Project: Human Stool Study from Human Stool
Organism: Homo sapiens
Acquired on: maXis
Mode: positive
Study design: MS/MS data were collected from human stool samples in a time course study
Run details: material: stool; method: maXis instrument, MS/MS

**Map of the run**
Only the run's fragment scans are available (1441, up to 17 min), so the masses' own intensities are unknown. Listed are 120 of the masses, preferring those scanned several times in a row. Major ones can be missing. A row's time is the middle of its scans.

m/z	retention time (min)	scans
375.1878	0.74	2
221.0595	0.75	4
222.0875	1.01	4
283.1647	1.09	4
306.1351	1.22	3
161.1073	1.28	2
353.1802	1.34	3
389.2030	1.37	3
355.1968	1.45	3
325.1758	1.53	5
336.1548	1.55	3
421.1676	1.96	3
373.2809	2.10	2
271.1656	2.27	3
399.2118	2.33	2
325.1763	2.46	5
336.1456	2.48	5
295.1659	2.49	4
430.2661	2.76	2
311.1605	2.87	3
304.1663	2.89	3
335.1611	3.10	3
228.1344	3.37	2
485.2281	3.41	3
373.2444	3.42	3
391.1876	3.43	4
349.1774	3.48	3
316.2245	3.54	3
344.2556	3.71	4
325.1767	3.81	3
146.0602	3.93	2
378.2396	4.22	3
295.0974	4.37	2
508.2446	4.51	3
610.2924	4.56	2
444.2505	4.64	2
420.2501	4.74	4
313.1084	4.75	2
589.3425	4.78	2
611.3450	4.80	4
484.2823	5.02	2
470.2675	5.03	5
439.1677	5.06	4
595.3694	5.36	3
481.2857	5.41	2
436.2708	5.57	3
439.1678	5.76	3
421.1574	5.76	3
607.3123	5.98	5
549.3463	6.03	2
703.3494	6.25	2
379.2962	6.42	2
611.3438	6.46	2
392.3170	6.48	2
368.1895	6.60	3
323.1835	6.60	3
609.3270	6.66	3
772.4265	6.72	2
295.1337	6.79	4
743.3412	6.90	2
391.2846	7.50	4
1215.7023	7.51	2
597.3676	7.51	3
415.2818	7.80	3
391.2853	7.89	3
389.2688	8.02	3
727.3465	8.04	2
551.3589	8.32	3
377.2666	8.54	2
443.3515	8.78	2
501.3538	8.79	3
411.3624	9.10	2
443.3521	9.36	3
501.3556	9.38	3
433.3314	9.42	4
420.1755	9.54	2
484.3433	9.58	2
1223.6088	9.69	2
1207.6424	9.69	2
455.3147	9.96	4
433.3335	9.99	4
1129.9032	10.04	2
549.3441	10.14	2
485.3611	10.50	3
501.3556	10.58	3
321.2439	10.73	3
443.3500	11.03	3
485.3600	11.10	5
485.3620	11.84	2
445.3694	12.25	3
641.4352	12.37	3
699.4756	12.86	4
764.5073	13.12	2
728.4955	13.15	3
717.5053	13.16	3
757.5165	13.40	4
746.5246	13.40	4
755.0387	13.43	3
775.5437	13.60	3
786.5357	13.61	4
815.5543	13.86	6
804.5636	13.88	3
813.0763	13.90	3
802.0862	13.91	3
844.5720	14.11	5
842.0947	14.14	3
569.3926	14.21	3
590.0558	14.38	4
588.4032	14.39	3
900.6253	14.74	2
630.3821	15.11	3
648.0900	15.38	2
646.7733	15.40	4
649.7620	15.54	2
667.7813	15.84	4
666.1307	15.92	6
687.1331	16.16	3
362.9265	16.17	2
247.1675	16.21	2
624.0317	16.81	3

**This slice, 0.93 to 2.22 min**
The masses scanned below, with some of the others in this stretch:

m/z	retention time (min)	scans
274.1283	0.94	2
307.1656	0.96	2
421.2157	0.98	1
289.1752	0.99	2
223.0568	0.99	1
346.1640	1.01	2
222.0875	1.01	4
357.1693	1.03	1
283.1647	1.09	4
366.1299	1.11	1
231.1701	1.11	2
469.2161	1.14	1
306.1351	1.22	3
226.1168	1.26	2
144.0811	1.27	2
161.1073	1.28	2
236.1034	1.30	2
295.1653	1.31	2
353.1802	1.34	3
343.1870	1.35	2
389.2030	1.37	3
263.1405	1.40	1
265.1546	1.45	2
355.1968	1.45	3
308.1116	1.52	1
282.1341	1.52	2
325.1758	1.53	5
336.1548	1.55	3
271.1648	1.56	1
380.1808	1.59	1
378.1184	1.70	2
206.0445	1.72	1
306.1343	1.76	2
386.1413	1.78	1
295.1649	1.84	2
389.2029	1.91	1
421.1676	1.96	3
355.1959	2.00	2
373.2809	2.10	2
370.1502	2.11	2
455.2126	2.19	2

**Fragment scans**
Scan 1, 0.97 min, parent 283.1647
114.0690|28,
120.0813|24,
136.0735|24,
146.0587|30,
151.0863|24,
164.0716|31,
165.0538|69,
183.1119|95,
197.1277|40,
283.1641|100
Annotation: Fragments with one fitting formula: 120.0813 C8H10N+. Possible markers: 120.0813 (phenylalanine immonium). Tentative formulas, best first: C14H23N2O4+ 0.13. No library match.

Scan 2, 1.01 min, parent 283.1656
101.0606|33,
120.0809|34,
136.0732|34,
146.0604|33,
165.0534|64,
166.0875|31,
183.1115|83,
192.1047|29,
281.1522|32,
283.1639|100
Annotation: Best ion formula, uncertain: C14H23N2O4+. The call may need more than this one scan.

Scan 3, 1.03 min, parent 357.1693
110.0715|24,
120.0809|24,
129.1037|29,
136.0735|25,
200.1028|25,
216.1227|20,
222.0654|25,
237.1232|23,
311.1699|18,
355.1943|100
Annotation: Fragments with one fitting formula: 120.0809 C8H10N+. Possible markers: 120.0809 (phenylalanine immonium). Formula: undetermined. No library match.

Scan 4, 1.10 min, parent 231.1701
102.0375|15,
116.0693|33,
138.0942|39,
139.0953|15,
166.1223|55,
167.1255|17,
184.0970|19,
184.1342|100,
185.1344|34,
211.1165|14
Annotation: Formula: undetermined. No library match.

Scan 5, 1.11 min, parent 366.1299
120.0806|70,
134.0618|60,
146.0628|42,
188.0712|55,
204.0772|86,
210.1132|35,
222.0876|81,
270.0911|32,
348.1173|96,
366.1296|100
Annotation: Neutral losses: H2O to 348.1173, C6H10O5 to 204.0772. Fragments with one fitting formula: 120.0806 C8H10N+. Possible markers: 120.0806 (phenylalanine immonium). Tentative formulas, best first: C17H21FN3O3S+ 0.28. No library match.

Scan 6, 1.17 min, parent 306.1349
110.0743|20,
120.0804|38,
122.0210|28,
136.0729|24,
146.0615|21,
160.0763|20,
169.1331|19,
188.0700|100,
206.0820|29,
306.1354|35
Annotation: Likely formula C16H19NO5 ([M+H]+, ion C16H20NO5+).

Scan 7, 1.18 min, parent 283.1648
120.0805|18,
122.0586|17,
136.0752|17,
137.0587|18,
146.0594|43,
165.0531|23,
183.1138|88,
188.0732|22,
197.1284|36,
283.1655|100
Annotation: Best ion formula, uncertain: C14H23N2O4+. The call may need more than this one scan.
Peaks:
  120.0805 C8H10N+
  136.0752 C8H10NO+
  137.0587 C8H9O2+
  146.0594 C9H8NO+
  183.1138 C9H15N2O2+
  197.1284 C10H17N2O2+ (loss of C4H6O2)

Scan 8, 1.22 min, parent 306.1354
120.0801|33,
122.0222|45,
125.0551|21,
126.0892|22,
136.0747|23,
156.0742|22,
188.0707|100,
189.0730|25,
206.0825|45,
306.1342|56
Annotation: Best ion formula, uncertain: C16H20NO5+. This scan alone may not settle the call.
Peaks:
  120.0801 C8H10N+
  136.0747 C8H10NO+
  188.0707 C11H10NO2+
  206.0825 C11H12NO3+
  306.1342 C16H20NO5+ precursor

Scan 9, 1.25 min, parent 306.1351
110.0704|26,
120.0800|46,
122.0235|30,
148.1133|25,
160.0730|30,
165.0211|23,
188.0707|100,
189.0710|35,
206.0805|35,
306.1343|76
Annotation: Best ion formula, uncertain: C16H20NO5+.

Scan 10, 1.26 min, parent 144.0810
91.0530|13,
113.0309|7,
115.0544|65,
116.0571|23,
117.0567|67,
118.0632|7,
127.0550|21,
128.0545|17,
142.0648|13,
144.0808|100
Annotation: Ion formula C10H10N+; adduct and structure open. Likely class: Indoles and derivatives.
Peaks:
  115.0544 C9H7+ (loss of CH3N)
  117.0567 C8H7N+•
  127.0550 C10H7+ (loss of NH3)
  144.0808 C10H10N+ precursor

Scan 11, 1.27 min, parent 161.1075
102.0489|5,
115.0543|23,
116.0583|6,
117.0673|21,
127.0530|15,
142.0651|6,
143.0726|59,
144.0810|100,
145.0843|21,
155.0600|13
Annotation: [M+H]+ of C10H12N2, probably Tryptamine, NCCc1c[nH]c2ccccc12. Likely class: Indoles and derivatives.
Structure candidates for C10H12N2 [M+H]+, most likely first:
  Tryptamine, NCCc1c[nH]c2ccccc12: 82%
  other: 18%
Peaks:
  115.0543 C9H7+ (loss of CH6N2)
  143.0726 C10H9N+•
  144.0810 C10H10N+ (loss of NH3)

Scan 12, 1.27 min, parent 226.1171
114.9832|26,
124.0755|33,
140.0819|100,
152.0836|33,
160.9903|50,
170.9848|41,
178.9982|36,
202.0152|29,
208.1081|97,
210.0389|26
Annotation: Best ion formula, uncertain: C10H16N3O3+. The call may need more than this one scan. Much of the strong signal is not assigned to this ion.

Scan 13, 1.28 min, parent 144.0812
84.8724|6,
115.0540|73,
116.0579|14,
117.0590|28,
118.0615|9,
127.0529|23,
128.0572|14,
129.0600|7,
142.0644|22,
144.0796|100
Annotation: Comes out with scan 11, and the two masses fit one molecule, C10H12N2, as [M+H]+ there and [M+H-NH3]+ here. That would make the ion C10H10N+.

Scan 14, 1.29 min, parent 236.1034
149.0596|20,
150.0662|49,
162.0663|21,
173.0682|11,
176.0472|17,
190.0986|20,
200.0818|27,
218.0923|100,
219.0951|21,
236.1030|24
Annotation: Likely formula C11H13N3O3 ([M+H]+, ion C11H14N3O3+). Likely class: Carboxylic acids and derivatives.
Structure candidates for C11H13N3O3 [M+H]+, most likely first:
  O=C(O)CCCNc1nc2ccc(O)cc2[nH]1 (in silico): 18%
  other: 82%
Peaks:
  149.0596 C9H9O2+ (loss of C2H5N3O)
  150.0662 C7H8N3O+ (loss of C4H6O2)
  162.0663 C8H8N3O+ (loss of C3H6O2)
  176.0472 C10H8O3+•
  190.0986 C10H12N3O+ (loss of CH2O2)
  200.0818 C11H10N3O+ (loss of 2 H2O)
  218.0923 C11H12N3O2+ (loss of H2O)
  236.1030 C11H14N3O3+ precursor

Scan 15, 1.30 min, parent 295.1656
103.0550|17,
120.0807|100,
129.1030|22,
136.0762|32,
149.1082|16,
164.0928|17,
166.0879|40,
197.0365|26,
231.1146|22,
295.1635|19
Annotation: Best ion formula, uncertain: C15H23N2O4+.
Peaks:
  103.0550 C8H7+
  120.0807 C8H10N+
  129.1030 C6H13N2O+
  136.0762 C8H10NO+
  149.1082 C9H13N2+
  164.0928 C6H14NO4+
  295.1635 C15H23N2O4+ precursor

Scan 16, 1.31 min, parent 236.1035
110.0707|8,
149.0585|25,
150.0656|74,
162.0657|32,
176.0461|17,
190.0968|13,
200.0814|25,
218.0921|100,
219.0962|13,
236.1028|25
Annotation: Likely formula C11H13N3O3 ([M+H]+, ion C11H14N3O3+). Likely class: Carboxylic acids and derivatives.
Structure candidates for C11H13N3O3 [M+H]+, most likely first:
  O=C(O)CCCNc1nc2ccc(O)cc2[nH]1 (in silico): 18%
  other: 82%
Peaks:
  110.0707 C5H8N3+
  149.0585 C7H7N3O+•
  150.0656 C7H8N3O+ (loss of C4H6O2)
  162.0657 C8H8N3O+ (loss of C3H6O2)
  176.0461 C8H6N3O2+ (loss of C3H8O)
  190.0968 C10H12N3O+ (loss of CH2O2)
  200.0814 C11H10N3O+ (loss of 2 H2O)
  218.0921 C11H12N3O2+ (loss of H2O)
  236.1028 C11H14N3O3+ precursor

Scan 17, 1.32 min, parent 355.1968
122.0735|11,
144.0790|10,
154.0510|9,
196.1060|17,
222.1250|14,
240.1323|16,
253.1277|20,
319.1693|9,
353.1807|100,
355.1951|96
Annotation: Formula: undetermined. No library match.

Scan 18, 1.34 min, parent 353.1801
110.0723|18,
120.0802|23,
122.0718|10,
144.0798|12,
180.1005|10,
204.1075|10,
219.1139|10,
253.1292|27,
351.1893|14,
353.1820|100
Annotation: Fragments with one fitting formula: 120.0802 C8H10N+. Possible markers: 120.0802 (phenylalanine immonium). Formula: undetermined. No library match.

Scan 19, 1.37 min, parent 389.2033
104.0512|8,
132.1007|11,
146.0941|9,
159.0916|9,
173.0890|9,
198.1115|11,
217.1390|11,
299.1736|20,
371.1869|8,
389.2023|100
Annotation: Likely formula C16H28N4O7 ([M+H]+, ion C16H29N4O7+). This scan alone may not settle the call.
Peaks:
  159.0916 C10H11N2+
  198.1115 C10H16NO3+
  299.1736 C15H25NO5+•
  389.2023 C16H29N4O7+ precursor

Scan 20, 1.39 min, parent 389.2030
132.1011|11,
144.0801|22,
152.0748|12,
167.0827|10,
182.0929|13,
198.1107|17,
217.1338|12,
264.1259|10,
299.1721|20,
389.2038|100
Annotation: Likely formula C16H28N4O7 ([M+H]+, ion C16H29N4O7+). This scan alone may not settle the call.
Peaks:
  132.1011 C6H14NO2+
  144.0801 C10H10N+
  182.0929 C8H12N3O2+
  198.1107 C8H14N4O2+•
  217.1338 C13H17N2O+
  299.1721 C13H23N4O4+ (loss of C3H6O3)

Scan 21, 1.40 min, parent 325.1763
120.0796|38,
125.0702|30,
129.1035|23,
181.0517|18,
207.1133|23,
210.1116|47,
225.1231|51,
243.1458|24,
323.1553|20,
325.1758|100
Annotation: Tentative formulas, best first: C16H25N2O5+ 0.16. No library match.

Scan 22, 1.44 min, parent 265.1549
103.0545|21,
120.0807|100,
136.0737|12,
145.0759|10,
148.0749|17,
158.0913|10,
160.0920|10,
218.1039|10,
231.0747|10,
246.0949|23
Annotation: Likely formula C14H20N2O3 ([M+H]+, ion C14H21N2O3+). Likely class: Carboxylic acids and derivatives.
Peaks:
  103.0545 C8H7+
  120.0807 C8H10N+
  145.0759 C9H9N2+
  148.0749 C9H10NO+
  218.1039 C12H14N2O2+•

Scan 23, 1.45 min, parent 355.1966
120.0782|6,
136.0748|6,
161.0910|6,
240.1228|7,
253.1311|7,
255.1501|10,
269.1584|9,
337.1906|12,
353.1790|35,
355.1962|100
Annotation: Fragments with one fitting formula: 161.0910 C6H13N2O3+. Formula: undetermined. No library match.

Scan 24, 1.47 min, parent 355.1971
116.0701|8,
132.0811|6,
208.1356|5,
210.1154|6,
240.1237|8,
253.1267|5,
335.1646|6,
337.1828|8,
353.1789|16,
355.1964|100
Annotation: Fragments with one fitting formula: 132.0811 C9H10N+, 116.0701 C5H10NO2+. Formula: undetermined. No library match.

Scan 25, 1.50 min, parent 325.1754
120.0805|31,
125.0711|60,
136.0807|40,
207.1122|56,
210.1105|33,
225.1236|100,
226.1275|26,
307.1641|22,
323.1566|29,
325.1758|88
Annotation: Neutral losses: H2O to 307.1641. Tentative formulas, best first: C16H25N2O5+ 0.63. The first would be C16H24N2O5 as [M+H]+. Under C16H25N2O5+: fragment formulas: 307.1641 C16H23N2O4+, 225.1236 C11H17N2O3+, 207.1122 C11H15N2O2+, 125.0711 C6H9N2O+, 120.0805 C8H10N+. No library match.

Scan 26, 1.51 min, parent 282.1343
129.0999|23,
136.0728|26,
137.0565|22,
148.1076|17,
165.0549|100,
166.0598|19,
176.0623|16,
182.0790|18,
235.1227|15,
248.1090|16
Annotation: Likely formula C14H19NO5 ([M+H]+, ion C14H20NO5+).

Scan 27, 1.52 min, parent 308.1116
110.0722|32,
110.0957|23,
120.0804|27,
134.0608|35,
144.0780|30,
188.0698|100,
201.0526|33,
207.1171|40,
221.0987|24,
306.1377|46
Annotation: Fragments with one fitting formula: 120.0804 C8H10N+. Possible markers: 120.0804 (phenylalanine immonium). Formula: undetermined. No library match.

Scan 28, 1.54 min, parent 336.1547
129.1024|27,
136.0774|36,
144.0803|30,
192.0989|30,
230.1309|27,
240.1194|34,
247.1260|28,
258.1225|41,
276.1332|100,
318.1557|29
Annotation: Neutral losses: C2H4O2 to 276.1332. Fragments with one fitting formula: 144.0803 C10H10N+. Formula: undetermined. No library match.

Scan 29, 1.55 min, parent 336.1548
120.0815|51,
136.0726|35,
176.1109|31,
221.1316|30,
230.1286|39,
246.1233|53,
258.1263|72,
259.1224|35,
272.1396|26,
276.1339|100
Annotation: Best ion formula, uncertain: C16H22N3O5+. The call may need more than this one scan.
Peaks:
  120.0815 C8H10N+
  136.0726 C3H10N3O3+
  230.1286 C13H16N3O+
  246.1233 C13H16N3O2+ (loss of C3H6O3)
  272.1396 C15H18N3O2+ (loss of CH2O2 + H2O)
  276.1339 C14H18N3O3+ (loss of C2H4O2)

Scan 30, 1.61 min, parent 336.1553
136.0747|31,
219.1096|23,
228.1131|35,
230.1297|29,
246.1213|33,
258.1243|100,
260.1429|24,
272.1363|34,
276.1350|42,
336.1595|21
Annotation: Neutral losses: C2H4O2 to 276.1350. Tentative formulas, best first: C16H22N3O5+ 0.65. The first would be C16H21N3O5 as [M+H]+. Under C16H22N3O5+: peaks explained: 276.1350 C14H18N3O3+, 258.1243 C14H16N3O2+, 230.1297 C13H16N3O+, 228.1131 C13H14N3O+, 136.0747 C8H10NO+. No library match.

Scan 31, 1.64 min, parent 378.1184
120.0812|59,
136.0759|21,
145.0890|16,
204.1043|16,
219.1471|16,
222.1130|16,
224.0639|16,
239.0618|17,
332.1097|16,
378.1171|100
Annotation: Best ion formula, uncertain: C18H20NO8+.

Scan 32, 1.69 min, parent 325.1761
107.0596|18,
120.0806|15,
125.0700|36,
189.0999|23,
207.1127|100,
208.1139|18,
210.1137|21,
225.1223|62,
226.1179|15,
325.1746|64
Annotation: Fragments with one fitting formula: 120.0806 C8H10N+. Formula: undetermined. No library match.

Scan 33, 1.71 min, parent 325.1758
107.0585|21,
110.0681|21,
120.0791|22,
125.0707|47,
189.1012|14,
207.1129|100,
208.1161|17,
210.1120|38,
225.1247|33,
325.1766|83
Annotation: Tentative formulas, best first: C16H25N2O5+ 0.85. The first would be C16H24N2O5 as [M+H]+. Under C16H25N2O5+: assigned ions: 225.1247 C11H17N2O3+, 210.1120 C11H16NO3+, 207.1129 C11H15N2O2+, 189.1012 C11H13N2O+, 125.0707 C6H9N2O+. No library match.

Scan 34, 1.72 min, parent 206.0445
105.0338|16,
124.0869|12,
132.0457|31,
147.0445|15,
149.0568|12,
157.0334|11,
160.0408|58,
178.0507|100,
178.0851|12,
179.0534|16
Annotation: Ion formula C10H8NO4+; adduct and structure open.

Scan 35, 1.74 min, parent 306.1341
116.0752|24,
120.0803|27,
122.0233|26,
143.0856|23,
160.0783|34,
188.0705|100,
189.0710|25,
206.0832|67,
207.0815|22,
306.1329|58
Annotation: Likely formula C16H19NO5 ([M+H]+, ion C16H20NO5+).

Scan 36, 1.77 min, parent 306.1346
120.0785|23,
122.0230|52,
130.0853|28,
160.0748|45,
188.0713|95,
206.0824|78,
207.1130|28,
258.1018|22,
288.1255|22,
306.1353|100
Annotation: Likely formula C16H19NO5 ([M+H]+, ion C16H20NO5+).

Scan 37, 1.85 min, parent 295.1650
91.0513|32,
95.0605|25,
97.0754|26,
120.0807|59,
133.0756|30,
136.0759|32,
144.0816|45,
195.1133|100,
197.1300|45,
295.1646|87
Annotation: Likely formula C15H22N2O4 ([M+H]+, ion C15H23N2O4+). Likely class: Carboxylic acids and derivatives. This scan alone may not settle the call.
Structure candidates for C15H22N2O4 [M+H]+, most likely first:
  2-(6-aminohexanoylamino)-3-(4-hydroxyphenyl)propanoic acid, NCCCCCC(=O)NC(Cc1ccc(O)cc1)C(=O)O: 20%
  H-Tyr-Ile-OH, CCC(C)C(NC(=O)C(N)Cc1ccc(O)cc1)C(=O)O: 5%
  H-Tyr-Leu-OH, CC(C)CC(NC(=O)C(N)Cc1ccc(O)cc1)C(=O)O: 3%
  H-Leu-Tyr-OH, CC(C)CC(N)C(=O)NC(Cc1ccc(O)cc1)C(=O)O: 3%
  other: 69%
Peaks:
  91.0513 C2H7N2O2+
  95.0605 C5H7N2+
  97.0754 C5H9N2+
  120.0807 C8H10N+
  133.0756 C8H9N2+
  136.0759 C8H10NO+
  144.0816 C10H10N+
  195.1133 C10H15N2O2+
  295.1646 C15H23N2O4+ precursor

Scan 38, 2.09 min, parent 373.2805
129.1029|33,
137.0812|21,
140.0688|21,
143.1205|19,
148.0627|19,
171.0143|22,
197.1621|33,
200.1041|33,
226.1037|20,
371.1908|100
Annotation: Fragments with one fitting formula: 129.1029 C6H13N2O+. Formula: undetermined. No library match.

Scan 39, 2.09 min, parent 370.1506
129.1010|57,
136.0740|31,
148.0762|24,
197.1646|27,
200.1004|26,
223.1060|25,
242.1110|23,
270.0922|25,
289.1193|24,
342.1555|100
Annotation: Neutral losses: CO to 342.1555. Formula: undetermined. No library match.

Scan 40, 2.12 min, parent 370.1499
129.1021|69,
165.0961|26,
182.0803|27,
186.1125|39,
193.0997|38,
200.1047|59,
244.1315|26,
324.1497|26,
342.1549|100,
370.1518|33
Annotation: Neutral losses: CO to 342.1549. Formula: undetermined. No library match.

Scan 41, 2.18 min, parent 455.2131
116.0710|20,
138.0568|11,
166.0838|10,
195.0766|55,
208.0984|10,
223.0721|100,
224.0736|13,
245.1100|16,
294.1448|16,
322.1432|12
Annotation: Fragments with one fitting formula: 116.0710 C5H10NO2+. Formula: undetermined. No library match.

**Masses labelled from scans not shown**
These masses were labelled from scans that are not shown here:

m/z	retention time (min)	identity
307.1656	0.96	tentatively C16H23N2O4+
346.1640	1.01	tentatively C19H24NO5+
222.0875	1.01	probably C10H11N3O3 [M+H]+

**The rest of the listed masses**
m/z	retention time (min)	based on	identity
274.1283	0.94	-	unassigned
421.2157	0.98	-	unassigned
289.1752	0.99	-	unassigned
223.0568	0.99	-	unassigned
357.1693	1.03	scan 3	unassigned
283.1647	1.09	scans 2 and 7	tentatively C14H23N2O4+
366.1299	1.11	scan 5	unassigned
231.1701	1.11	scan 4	unassigned
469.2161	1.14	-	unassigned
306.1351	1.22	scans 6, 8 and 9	probably C16H19NO5 [M+H]+
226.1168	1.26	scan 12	tentatively C10H16N3O3+ (the spectrum may be mixed)
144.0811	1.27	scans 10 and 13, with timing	probably [M+H-NH3]+ of the molecule that gives 161.1073 (likely Tryptamine)
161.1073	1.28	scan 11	likely Tryptamine, C10H12N2 [M+H]+
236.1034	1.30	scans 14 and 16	probably C11H13N3O3 [M+H]+
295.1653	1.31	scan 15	tentatively C15H23N2O4+
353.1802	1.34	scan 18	unassigned
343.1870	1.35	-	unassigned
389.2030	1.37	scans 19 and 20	probably C16H28N4O7 [M+H]+
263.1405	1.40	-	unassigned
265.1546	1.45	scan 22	probably C14H20N2O3 [M+H]+
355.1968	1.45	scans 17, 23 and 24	unassigned
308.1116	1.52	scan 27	unassigned
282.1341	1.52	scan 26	probably C14H19NO5 [M+H]+
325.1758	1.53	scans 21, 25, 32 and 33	unassigned
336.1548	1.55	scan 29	tentatively C16H22N3O5+
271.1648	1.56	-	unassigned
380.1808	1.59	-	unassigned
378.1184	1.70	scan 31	tentatively C18H20NO8+
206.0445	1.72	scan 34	probably C10H8NO4+
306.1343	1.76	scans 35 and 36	probably C16H19NO5 [M+H]+
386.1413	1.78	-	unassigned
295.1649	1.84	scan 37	probably C15H22N2O4 [M+H]+
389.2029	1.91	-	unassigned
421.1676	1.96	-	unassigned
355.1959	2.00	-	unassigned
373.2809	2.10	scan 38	unassigned
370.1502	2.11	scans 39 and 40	unassigned
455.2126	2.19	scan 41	unassigned

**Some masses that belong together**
- At 1.28 min, 2 masses probably come from one molecule, likely Tryptamine (C10H12N2): 161.1073 [M+H]+ and 144.0811 [M+H-NH3]+.